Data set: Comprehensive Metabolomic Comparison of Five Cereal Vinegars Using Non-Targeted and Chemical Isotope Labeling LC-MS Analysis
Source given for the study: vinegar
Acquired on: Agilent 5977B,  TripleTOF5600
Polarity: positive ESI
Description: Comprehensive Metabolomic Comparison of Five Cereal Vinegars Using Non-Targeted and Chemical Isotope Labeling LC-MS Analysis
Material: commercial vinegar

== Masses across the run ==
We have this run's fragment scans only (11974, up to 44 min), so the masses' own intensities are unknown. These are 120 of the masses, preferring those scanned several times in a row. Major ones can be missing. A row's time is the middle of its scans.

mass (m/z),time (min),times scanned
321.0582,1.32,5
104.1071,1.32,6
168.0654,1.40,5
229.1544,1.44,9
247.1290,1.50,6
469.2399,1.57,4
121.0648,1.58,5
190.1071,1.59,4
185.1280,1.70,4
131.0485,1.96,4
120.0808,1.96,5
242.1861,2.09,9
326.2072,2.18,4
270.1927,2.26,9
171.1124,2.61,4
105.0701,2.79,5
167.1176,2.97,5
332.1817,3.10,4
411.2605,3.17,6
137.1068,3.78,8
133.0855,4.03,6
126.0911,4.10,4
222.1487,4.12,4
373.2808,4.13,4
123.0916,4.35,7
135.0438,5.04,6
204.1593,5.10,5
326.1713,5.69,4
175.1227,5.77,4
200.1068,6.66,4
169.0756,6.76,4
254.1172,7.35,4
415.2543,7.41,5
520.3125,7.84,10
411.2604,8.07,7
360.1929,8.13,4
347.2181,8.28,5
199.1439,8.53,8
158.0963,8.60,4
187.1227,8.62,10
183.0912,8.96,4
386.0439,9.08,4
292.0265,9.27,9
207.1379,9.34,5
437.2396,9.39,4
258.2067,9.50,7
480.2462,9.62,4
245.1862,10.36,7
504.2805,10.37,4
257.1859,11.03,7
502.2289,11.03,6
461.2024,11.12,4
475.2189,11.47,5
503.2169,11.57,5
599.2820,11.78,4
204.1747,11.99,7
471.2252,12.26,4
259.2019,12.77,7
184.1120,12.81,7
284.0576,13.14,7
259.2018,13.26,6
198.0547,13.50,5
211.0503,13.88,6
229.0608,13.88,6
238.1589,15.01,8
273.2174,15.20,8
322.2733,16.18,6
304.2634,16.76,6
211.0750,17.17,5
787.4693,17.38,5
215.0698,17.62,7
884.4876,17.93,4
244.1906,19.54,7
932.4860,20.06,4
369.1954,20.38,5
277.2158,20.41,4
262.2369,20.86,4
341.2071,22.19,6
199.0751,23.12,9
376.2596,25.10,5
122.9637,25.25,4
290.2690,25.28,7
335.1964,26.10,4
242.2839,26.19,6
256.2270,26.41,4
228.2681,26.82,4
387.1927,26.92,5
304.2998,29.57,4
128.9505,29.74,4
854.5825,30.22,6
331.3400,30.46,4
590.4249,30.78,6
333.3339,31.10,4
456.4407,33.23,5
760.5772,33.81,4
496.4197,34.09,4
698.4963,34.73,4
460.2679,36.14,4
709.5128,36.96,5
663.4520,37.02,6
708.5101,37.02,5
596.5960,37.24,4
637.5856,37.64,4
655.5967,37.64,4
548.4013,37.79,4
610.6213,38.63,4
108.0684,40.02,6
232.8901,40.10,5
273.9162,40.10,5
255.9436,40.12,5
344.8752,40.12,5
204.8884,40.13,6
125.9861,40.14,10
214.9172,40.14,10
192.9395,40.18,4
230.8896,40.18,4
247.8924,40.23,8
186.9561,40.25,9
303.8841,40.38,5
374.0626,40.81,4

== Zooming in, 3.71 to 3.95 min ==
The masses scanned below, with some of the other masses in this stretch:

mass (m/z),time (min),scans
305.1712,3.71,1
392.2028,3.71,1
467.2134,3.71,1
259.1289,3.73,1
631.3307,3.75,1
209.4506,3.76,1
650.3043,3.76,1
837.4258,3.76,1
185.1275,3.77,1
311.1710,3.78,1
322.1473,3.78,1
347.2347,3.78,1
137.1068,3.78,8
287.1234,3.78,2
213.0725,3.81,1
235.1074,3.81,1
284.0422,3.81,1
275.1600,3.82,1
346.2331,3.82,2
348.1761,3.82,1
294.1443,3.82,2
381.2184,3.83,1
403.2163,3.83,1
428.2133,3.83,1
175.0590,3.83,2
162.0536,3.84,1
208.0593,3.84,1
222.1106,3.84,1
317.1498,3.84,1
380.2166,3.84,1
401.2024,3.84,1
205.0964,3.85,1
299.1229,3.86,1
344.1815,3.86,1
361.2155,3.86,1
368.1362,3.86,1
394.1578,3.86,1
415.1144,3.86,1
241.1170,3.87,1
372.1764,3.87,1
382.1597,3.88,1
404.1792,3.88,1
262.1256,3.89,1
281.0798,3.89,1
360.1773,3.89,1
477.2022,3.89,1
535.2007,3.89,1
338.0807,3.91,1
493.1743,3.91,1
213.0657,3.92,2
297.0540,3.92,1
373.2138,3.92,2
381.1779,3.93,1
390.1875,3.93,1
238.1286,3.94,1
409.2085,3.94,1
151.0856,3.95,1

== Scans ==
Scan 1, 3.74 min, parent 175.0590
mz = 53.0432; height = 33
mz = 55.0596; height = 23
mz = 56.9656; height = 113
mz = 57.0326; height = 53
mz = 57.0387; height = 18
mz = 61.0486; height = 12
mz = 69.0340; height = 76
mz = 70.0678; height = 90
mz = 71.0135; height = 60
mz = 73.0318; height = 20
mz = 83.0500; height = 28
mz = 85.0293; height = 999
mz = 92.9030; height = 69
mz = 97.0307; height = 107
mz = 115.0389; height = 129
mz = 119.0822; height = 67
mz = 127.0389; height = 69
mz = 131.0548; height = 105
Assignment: Composition C7H11O5+; not identified further.
Peak assignments: 57.0326 C3H5O+; 69.0340 C4H5O+; 71.0135 C3H3O2+; 85.0293 C4H5O2+ (loss of C3H6O3); 115.0389 C5H7O3+ (loss of C2H4O2); 127.0389 C6H7O3+ (loss of CH4O2)
Candidates for C7H12O6 [M+H-H2O]+, with the chance of each: CC(=O)OC1C(CO)OC(O)C1O 0.13; CC(=O)OC1C(O)OC(CO)C1O 0.13; (2,3,5-trihydroxyoxan-4-yl) acetate, CC(=O)OC1C(O)COC(O)C1O 0.04; not listed 0.70

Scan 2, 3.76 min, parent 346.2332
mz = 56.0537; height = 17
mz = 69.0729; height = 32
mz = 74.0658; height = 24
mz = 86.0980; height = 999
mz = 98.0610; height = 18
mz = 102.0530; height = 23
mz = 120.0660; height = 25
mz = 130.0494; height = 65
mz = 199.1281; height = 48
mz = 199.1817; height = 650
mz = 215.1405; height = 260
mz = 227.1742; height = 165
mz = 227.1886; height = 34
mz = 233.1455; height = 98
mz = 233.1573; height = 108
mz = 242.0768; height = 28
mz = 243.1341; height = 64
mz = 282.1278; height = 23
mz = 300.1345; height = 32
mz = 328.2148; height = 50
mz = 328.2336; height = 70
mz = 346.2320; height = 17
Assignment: Ion formula probably C16H32N3O5+. This spectrum alone may not be enough to confirm it.

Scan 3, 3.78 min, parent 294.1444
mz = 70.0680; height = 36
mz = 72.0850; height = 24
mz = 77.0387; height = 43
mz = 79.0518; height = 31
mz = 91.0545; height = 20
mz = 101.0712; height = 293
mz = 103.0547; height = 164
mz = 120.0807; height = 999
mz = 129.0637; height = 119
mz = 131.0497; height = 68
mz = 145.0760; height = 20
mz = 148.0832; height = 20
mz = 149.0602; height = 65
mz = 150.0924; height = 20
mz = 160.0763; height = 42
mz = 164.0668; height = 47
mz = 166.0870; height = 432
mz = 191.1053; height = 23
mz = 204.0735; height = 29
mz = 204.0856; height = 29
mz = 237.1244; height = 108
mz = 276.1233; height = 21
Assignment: Composition C14H20N3O4+; not identified further. Likely class: Polypeptides.
Peak assignments: 77.0387 C6H5+; 101.0712 C4H9N2O+; 103.0547 C8H7+; 120.0807 C8H10N+; 131.0497 C9H7O+; 149.0602 C9H9O2+; 160.0763 C10H10NO+; 164.0668 C4H10N3O4+; 166.0870 C9H12NO2+; 237.1244 C12H17N2O3+ (loss of C2H3NO)

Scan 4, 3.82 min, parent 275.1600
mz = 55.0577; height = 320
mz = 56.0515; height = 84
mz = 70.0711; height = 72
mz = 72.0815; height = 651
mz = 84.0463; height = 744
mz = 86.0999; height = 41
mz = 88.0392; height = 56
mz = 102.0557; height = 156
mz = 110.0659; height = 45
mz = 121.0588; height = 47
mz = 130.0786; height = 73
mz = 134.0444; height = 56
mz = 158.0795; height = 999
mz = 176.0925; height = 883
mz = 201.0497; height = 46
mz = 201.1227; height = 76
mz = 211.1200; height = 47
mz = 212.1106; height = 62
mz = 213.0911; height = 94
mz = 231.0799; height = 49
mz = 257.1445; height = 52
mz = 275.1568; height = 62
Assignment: Neutral losses: C8H13NO5 to 72.0815. Low-mass fragments fit 102.0557 C4H8NO2+, 88.0392 C3H6NO2+, 72.0815 C4H10N+.

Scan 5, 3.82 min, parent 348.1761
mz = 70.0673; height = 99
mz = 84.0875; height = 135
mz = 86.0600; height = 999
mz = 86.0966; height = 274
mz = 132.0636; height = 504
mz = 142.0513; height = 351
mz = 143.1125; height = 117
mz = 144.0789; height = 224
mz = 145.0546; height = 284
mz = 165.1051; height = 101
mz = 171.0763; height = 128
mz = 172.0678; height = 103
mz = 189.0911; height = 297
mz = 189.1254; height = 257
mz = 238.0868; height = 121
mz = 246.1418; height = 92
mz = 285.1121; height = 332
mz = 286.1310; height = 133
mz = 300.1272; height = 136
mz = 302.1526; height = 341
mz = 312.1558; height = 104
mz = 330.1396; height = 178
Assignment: Neutral losses: 2 H2O to 312.1558. Low-mass fragments fit 171.0763 C7H11N2O3+, 86.0966 C5H12N+, 86.0600 C4H8NO+.

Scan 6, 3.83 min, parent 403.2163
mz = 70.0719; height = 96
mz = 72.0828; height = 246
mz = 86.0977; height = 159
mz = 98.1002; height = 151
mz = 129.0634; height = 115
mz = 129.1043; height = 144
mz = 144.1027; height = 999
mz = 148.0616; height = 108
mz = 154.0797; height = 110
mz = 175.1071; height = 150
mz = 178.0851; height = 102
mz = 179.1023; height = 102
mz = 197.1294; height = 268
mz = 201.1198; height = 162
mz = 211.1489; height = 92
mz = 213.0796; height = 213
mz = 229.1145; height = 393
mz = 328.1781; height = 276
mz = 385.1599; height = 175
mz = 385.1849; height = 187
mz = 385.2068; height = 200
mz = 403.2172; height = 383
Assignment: Neutral losses: H2O to 385.2068. Low-mass fragments fit 144.1027 C7H14NO2+, 86.0977 C5H12N+.

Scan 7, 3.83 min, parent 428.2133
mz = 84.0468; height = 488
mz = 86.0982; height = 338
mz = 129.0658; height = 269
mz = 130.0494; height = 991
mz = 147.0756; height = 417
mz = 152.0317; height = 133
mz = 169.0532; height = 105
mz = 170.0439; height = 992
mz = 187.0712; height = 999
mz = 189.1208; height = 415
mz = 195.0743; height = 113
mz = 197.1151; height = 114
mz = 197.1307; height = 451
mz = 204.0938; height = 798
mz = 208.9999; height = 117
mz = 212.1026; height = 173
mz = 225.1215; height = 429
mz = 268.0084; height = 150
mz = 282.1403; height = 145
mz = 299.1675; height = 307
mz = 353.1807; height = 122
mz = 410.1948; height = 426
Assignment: Ion C18H30N5O7+, likely [M+H]+ of C18H29N5O7; structure open. Likely class: Polypeptides.
Peak assignments: 129.0658 C5H9N2O2+; 130.0494 C5H8NO3+; 169.0532 C11H7NO+•; 187.0712 C7H11N2O4+; 197.1151 C9H15N3O2+•; 212.1026 C9H14N3O3+; 282.1403 C8H20N5O6+; 353.1807 C16H25N4O5+ (loss of C2H5NO2)

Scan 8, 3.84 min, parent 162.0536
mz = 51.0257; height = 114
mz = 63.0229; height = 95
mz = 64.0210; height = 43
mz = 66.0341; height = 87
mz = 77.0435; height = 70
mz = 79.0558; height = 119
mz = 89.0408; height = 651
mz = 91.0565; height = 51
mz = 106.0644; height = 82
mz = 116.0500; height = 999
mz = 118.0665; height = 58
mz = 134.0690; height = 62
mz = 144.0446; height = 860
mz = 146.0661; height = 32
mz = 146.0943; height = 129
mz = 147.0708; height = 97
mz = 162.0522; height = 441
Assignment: Ion formula probably C9H8NO2+. Possibly formed in the source.
Peak assignments: 63.0229 C5H3+ (loss of C4H5NO2); 66.0341 C4H4N+ (loss of C5H4O2); 106.0644 C7H8N+ (loss of C2O2); 116.0500 C8H6N+ (loss of CH2O2); 144.0446 C9H6NO+ (loss of H2O)

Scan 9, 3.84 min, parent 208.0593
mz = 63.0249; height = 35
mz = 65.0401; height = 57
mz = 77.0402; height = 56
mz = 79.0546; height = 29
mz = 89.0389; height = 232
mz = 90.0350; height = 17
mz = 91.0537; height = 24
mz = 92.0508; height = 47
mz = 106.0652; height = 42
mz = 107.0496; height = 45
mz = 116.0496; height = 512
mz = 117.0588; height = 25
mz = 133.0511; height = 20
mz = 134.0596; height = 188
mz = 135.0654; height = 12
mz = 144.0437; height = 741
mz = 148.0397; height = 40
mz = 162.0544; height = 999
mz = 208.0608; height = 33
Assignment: Composition C10H10NO4+; not identified further. Likely class: Indoles and derivatives.
Peak assignments: 89.0389 C7H5+; 106.0652 C7H8N+; 107.0496 C7H7O+; 116.0496 C8H6N+ (loss of C2H4O4); 134.0596 C8H8NO+ (loss of C2H2O3); 144.0437 C9H6NO+ (loss of CH2O2 + H2O); 162.0544 C9H8NO2+ (loss of CH2O2); 208.0608 C10H10NO4+ precursor

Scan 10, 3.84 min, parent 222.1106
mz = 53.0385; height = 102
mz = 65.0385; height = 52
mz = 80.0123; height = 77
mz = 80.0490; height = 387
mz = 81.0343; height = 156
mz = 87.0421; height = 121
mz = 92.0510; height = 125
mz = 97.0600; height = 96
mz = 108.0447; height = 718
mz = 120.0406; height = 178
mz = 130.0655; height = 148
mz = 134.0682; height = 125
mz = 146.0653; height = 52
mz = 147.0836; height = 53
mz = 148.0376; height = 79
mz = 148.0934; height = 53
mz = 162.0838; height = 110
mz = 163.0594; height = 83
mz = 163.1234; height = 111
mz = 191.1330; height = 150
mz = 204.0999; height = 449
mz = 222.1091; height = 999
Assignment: Neutral losses: H2O to 204.0999. Low-mass fragments fit 81.0343 C5H5O+, 80.0490 C5H6N+, 65.0385 C5H5+, 53.0385 C4H5+.

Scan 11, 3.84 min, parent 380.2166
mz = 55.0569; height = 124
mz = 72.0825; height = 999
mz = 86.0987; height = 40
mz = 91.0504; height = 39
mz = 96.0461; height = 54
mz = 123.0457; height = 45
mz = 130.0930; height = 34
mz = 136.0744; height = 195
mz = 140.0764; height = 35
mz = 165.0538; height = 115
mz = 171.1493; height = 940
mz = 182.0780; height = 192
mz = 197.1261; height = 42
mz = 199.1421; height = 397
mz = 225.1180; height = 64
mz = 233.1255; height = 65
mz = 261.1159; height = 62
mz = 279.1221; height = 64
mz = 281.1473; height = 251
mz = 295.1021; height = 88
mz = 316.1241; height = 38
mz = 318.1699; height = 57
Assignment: Ion formula probably C17H31N3NaO5+. Another ion of the same compound would help confirm this.
Peak assignments: 136.0744 C6H11NNaO+; 171.1493 C9H19N2O+; 197.1261 C8H18N2NaO2+; 199.1421 C8H20N2NaO2+; 233.1255 C11H18N2NaO2+; 279.1221 C13H20NaO5+; 281.1473 C12H22N2NaO4+ (loss of C5H9NO); 318.1699 C16H25NNaO4+ (loss of CH6N2O)

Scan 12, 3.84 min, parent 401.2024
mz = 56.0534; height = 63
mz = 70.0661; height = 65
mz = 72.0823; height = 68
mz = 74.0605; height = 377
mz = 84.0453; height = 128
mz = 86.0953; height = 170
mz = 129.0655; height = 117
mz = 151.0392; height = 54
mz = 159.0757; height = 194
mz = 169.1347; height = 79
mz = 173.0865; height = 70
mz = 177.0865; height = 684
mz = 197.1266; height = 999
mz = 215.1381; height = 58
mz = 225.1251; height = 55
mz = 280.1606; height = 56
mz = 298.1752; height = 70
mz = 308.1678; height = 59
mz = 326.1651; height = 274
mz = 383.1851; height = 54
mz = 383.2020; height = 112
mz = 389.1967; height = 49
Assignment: Ion C17H29N4O7+, likely [M+H]+ of C17H28N4O7; structure open.

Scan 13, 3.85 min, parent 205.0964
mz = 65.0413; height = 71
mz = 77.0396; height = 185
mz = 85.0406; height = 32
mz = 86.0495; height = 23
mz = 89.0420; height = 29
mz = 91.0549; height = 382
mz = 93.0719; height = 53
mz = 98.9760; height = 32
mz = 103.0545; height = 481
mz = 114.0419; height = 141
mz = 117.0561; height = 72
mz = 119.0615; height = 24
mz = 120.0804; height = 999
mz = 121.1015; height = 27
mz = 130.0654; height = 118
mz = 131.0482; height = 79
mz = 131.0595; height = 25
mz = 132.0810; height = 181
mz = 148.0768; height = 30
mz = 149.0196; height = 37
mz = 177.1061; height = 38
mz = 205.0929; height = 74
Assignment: Ion C11H13N2O2+, likely [M+H]+ of C11H12N2O2; structure open. Likely class: Carboxylic acids and derivatives.
Peak assignments: 77.0396 C6H5+; 91.0549 C7H7+; 103.0545 C8H7+; 120.0804 C8H10N+ (loss of C3H3NO2); 130.0654 C9H8N+ (loss of C2H5NO2); 132.0810 C9H10N+ (loss of C2H3NO2)

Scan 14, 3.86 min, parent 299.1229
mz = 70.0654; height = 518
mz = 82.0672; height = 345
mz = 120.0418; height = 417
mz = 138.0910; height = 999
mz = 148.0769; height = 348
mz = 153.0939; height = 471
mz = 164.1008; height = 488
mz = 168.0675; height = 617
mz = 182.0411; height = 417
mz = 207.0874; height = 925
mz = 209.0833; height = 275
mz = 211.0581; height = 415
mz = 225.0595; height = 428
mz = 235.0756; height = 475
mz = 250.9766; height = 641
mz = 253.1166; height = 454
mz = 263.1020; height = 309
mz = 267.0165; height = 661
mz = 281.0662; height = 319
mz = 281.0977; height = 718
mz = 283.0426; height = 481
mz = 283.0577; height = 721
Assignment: Neutral losses: 2 H2O to 263.1020. Low-mass fragments fit 70.0654 C4H8N+.

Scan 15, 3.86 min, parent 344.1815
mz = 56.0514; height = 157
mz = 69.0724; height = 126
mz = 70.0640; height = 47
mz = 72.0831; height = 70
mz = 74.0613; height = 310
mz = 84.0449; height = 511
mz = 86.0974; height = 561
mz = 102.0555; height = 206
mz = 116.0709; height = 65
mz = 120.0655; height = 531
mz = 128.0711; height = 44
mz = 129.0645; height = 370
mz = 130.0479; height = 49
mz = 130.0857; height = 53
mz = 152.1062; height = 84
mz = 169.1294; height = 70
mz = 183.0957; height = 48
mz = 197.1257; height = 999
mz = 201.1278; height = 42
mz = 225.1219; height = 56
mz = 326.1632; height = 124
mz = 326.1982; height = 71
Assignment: Composition C15H26N3O6+; not identified further.
Peak assignments: 74.0613 C3H8NO+; 84.0449 C4H6NO+; 86.0974 C5H12N+; 102.0555 C4H8NO2+; 116.0709 C5H10NO2+; 120.0655 C4H10NO3+; 128.0711 C6H10NO2+; 130.0857 C6H12NO2+; 152.1062 C9H14NO+; 201.1278 C14H17O+

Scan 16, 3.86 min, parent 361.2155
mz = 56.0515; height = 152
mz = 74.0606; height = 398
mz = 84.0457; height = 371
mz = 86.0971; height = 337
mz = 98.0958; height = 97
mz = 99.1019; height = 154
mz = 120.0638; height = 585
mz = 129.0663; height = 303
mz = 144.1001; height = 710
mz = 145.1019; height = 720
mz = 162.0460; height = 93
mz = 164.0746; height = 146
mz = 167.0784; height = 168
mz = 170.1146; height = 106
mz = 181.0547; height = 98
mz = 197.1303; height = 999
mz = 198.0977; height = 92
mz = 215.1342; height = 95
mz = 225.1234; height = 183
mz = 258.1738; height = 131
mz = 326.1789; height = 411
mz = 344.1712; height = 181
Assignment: Composition C16H30N3O6+; not identified further. What was isolated is the M+1 isotope of that ion.

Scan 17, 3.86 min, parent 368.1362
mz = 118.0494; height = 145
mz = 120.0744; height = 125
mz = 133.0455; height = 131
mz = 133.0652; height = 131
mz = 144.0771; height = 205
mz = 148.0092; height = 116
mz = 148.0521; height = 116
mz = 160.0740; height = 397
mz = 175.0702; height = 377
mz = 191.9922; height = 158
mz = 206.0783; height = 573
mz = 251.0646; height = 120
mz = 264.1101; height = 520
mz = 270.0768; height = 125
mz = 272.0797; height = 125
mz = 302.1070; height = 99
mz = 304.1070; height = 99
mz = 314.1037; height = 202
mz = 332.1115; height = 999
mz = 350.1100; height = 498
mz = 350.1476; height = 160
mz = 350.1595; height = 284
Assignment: Neutral losses: 3 H2O to 314.1037. Low-mass fragments fit 118.0494 C4H8NO3+.

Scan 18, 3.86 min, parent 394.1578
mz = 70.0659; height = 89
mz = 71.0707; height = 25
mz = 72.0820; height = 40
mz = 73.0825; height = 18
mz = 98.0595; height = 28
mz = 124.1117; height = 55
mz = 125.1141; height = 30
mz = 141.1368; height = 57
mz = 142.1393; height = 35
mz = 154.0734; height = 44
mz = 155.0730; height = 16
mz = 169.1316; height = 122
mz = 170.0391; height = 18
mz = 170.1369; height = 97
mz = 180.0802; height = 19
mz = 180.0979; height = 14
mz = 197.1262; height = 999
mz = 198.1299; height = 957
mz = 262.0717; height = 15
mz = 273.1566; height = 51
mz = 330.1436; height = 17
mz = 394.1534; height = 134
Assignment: Ion C16H25N3NaO7+, likely [M+Na]+ of C16H25N3O7; structure open. Another ion of the same compound would help confirm this.
Peak assignments: 70.0659 C4H8N+; 72.0820 C4H10N+; 124.1117 C8H14N+; 169.1316 C7H18N2NaO+; 197.1262 C8H18N2NaO2+; 273.1566 C14H22N2NaO2+

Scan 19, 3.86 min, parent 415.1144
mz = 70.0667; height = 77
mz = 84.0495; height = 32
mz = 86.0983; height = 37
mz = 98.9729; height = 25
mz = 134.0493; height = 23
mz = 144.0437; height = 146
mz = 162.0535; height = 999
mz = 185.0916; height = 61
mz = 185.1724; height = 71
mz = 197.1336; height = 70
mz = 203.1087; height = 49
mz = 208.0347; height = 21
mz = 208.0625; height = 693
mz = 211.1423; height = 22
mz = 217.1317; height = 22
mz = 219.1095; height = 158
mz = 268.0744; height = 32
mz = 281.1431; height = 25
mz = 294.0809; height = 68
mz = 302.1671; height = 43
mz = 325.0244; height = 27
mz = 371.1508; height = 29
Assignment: Ion C20H19N2O8+, likely [2M+H]+ of C10H9NO4; structure open. Another ion of the same compound would help confirm this.
Peak assignments: 144.0437 C9H6NO+; 185.0916 C8H13N2O3+; 208.0625 C13H8N2O+•

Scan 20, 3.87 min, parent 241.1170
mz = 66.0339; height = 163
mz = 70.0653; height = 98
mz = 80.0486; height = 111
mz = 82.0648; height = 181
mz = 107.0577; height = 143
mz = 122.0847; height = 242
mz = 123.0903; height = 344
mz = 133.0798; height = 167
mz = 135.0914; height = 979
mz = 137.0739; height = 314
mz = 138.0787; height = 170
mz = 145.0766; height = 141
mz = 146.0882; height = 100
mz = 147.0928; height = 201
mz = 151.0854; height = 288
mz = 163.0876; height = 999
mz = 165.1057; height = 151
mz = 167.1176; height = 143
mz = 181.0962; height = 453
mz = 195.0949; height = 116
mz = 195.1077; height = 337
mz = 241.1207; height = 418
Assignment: Ion C11H17N2O4+, likely [M+H]+ of C11H16N2O4; structure open.
Peak assignments: 66.0339 C4H4N+; 70.0653 C4H8N+; 80.0486 C5H6N+; 82.0648 C5H8N+; 122.0847 C7H10N2+•; 135.0914 C8H11N2+; 138.0787 C7H10N2O+•; 145.0766 C9H9N2+; 147.0928 C9H11N2+ (loss of C2H6O4); 163.0876 C9H11N2O+ (loss of C2H6O3); 167.1176 C9H15N2O+ (loss of C2H2O3); 181.0962 C9H13N2O2+ (loss of C2H4O2); 241.1207 C11H17N2O4+ precursor

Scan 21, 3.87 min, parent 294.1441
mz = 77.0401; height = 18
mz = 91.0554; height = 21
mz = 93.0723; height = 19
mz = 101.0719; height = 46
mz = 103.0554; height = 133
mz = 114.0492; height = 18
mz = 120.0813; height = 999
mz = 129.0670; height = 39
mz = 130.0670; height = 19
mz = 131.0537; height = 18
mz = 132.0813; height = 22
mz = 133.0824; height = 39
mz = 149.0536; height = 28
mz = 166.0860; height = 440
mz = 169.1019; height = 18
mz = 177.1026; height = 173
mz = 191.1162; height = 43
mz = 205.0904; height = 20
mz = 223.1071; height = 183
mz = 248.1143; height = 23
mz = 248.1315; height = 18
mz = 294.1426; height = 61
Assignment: Likely Ala-Gly-Phe, CC(N)C(=O)NCC(=O)NC(Cc1ccccc1)C(=O)O or a close isomer (C14H19N3O4, [M+H]+). Likely class: Polypeptides.
Peak assignments: 101.0719 C4H9N2O+; 103.0554 C8H7+; 120.0813 C8H10N+; 166.0860 C9H12NO2+; 177.1026 C10H13N2O+; 223.1071 C11H15N2O3+ (loss of C3H5NO); 294.1426 C14H20N3O4+ precursor

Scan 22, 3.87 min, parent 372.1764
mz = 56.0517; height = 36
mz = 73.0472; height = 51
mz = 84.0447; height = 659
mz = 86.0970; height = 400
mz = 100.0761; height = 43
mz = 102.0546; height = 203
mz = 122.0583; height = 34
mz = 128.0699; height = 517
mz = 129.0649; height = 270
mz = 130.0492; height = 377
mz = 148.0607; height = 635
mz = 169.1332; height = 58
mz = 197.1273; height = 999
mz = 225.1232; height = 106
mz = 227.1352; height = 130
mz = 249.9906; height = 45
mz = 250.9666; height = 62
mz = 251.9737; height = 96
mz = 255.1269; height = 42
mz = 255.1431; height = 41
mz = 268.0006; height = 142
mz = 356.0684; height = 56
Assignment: Appears at about the same time as scan 18, and the two masses fit one molecule, C16H25N3O7, as [M+Na]+ there and [M+H]+ here. So this ion is probably C16H26N3O7+.
Peak assignments: 84.0447 C4H6NO+; 86.0970 C5H12N+; 100.0761 C5H10NO+; 102.0546 C4H8NO2+; 128.0699 C6H10NO2+; 129.0649 C5H9N2O2+; 130.0492 C5H8NO3+; 148.0607 C5H10NO4+; 169.1332 C9H17N2O+; 225.1232 C11H17N2O3+; 255.1431 C10H23O7+

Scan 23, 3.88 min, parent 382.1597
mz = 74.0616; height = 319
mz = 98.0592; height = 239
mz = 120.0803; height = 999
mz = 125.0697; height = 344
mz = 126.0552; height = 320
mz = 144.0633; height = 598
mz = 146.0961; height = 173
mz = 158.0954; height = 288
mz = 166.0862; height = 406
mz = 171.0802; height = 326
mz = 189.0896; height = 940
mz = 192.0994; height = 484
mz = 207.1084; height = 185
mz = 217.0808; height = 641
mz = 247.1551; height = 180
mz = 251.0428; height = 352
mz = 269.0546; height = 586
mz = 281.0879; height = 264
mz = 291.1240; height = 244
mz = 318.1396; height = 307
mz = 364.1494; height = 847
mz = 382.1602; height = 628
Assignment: Ion formula probably C17H24N3O7+.
Peak assignments: 98.0592 C5H8NO+; 120.0803 C8H10N+; 126.0552 C6H8NO2+; 146.0961 C10H12N+; 166.0862 C9H12NO2+; 171.0802 C12H11O+; 189.0896 C10H11N3O+•; 217.0808 C8H13N2O5+; 251.0428 C11H9NO6+•; 269.0546 C14H9N2O4+; 281.0879 C13H15NO6+•; 291.1240 C16H19O5+ (loss of CH5N3O2); 364.1494 C17H22N3O6+ (loss of H2O); 382.1602 C17H24N3O7+ precursor
Candidates for C17H23N3O7 [M+H]+, with the chance of each: Ser-Glu-Phe, NC(CO)C(=O)NC(CCC(=O)O)C(=O)NC(Cc1ccccc1)C(=O)O 0.10; Thr-Asp-Phe, CC(O)C(N)C(=O)NC(CC(=O)O)C(=O)NC(Cc1ccccc1)C(=O)O 0.07; not listed 0.83

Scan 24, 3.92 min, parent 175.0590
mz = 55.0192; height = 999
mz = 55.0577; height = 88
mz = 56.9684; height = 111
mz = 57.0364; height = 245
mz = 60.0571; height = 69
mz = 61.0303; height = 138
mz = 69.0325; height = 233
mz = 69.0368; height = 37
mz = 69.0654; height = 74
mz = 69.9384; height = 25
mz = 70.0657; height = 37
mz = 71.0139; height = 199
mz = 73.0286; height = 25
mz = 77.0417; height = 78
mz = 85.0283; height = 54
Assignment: Ion formula probably C7H11O5+. A better scan would help confirm this.

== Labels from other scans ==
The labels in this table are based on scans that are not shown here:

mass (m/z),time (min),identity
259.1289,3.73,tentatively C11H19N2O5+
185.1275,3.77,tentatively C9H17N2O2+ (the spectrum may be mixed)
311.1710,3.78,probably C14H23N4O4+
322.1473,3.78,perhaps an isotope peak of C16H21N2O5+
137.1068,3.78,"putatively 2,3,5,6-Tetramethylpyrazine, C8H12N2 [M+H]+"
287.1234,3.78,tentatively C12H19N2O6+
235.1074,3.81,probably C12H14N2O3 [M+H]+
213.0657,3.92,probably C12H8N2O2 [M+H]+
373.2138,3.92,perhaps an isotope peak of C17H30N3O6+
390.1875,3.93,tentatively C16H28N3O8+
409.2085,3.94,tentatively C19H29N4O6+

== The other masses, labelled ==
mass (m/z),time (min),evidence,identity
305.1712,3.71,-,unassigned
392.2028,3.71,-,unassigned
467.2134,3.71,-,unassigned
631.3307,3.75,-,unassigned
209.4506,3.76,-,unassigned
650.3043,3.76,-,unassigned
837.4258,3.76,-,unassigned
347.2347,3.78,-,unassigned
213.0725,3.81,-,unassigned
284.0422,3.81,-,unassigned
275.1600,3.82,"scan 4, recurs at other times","unassigned (perhaps background, or a peak's tail)"
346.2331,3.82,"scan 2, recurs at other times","tentatively C16H32N3O5+ (perhaps background, or a peak's tail)"
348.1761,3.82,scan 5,unassigned
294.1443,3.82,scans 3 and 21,"likely Ala-Gly-Phe or an isomer, C14H19N3O4 [M+H]+"
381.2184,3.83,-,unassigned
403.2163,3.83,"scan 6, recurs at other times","unassigned (perhaps background, or a peak's tail)"
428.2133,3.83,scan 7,probably C18H29N5O7 [M+H]+
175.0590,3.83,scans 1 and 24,C7H11O5+
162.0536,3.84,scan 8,tentatively C9H8NO2+
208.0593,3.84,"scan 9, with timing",probably [M+H]+ of the molecule that gives 415.1144 (C10H9NO4)
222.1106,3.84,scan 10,unassigned
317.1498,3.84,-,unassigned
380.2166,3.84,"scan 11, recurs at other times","tentatively C17H31N3NaO5+ (perhaps background, or a peak's tail)"
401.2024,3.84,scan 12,probably C17H28N4O7 [M+H]+
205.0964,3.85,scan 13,probably C11H12N2O2 [M+H]+
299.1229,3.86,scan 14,unassigned
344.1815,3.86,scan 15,C15H26N3O6+
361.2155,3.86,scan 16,perhaps an isotope peak of C16H30N3O6+
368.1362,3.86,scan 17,unassigned
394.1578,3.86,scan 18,probably C16H25N3O7 [M+Na]+
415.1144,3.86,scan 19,probably C10H9NO4 [2M+H]+
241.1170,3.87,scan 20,probably C11H16N2O4 [M+H]+
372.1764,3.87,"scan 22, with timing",probably [M+H]+ of the molecule that gives 394.1578 (C16H25N3O7)
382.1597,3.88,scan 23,tentatively C17H24N3O7+
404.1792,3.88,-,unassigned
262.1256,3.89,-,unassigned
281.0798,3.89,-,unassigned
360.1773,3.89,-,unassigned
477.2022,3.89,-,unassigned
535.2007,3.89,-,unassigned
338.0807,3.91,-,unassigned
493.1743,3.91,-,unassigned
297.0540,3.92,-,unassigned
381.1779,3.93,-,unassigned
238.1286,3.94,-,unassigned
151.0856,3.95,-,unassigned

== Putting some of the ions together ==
- At 3.86 min, 2 masses probably come from one molecule, C16H25N3O7: 394.1578 [M+Na]+ and 372.1764 [M+H]+.
- At 3.86 min, 2 masses probably come from one molecule, C10H9NO4: 415.1144 [2M+H]+ and 208.0593 [M+H]+.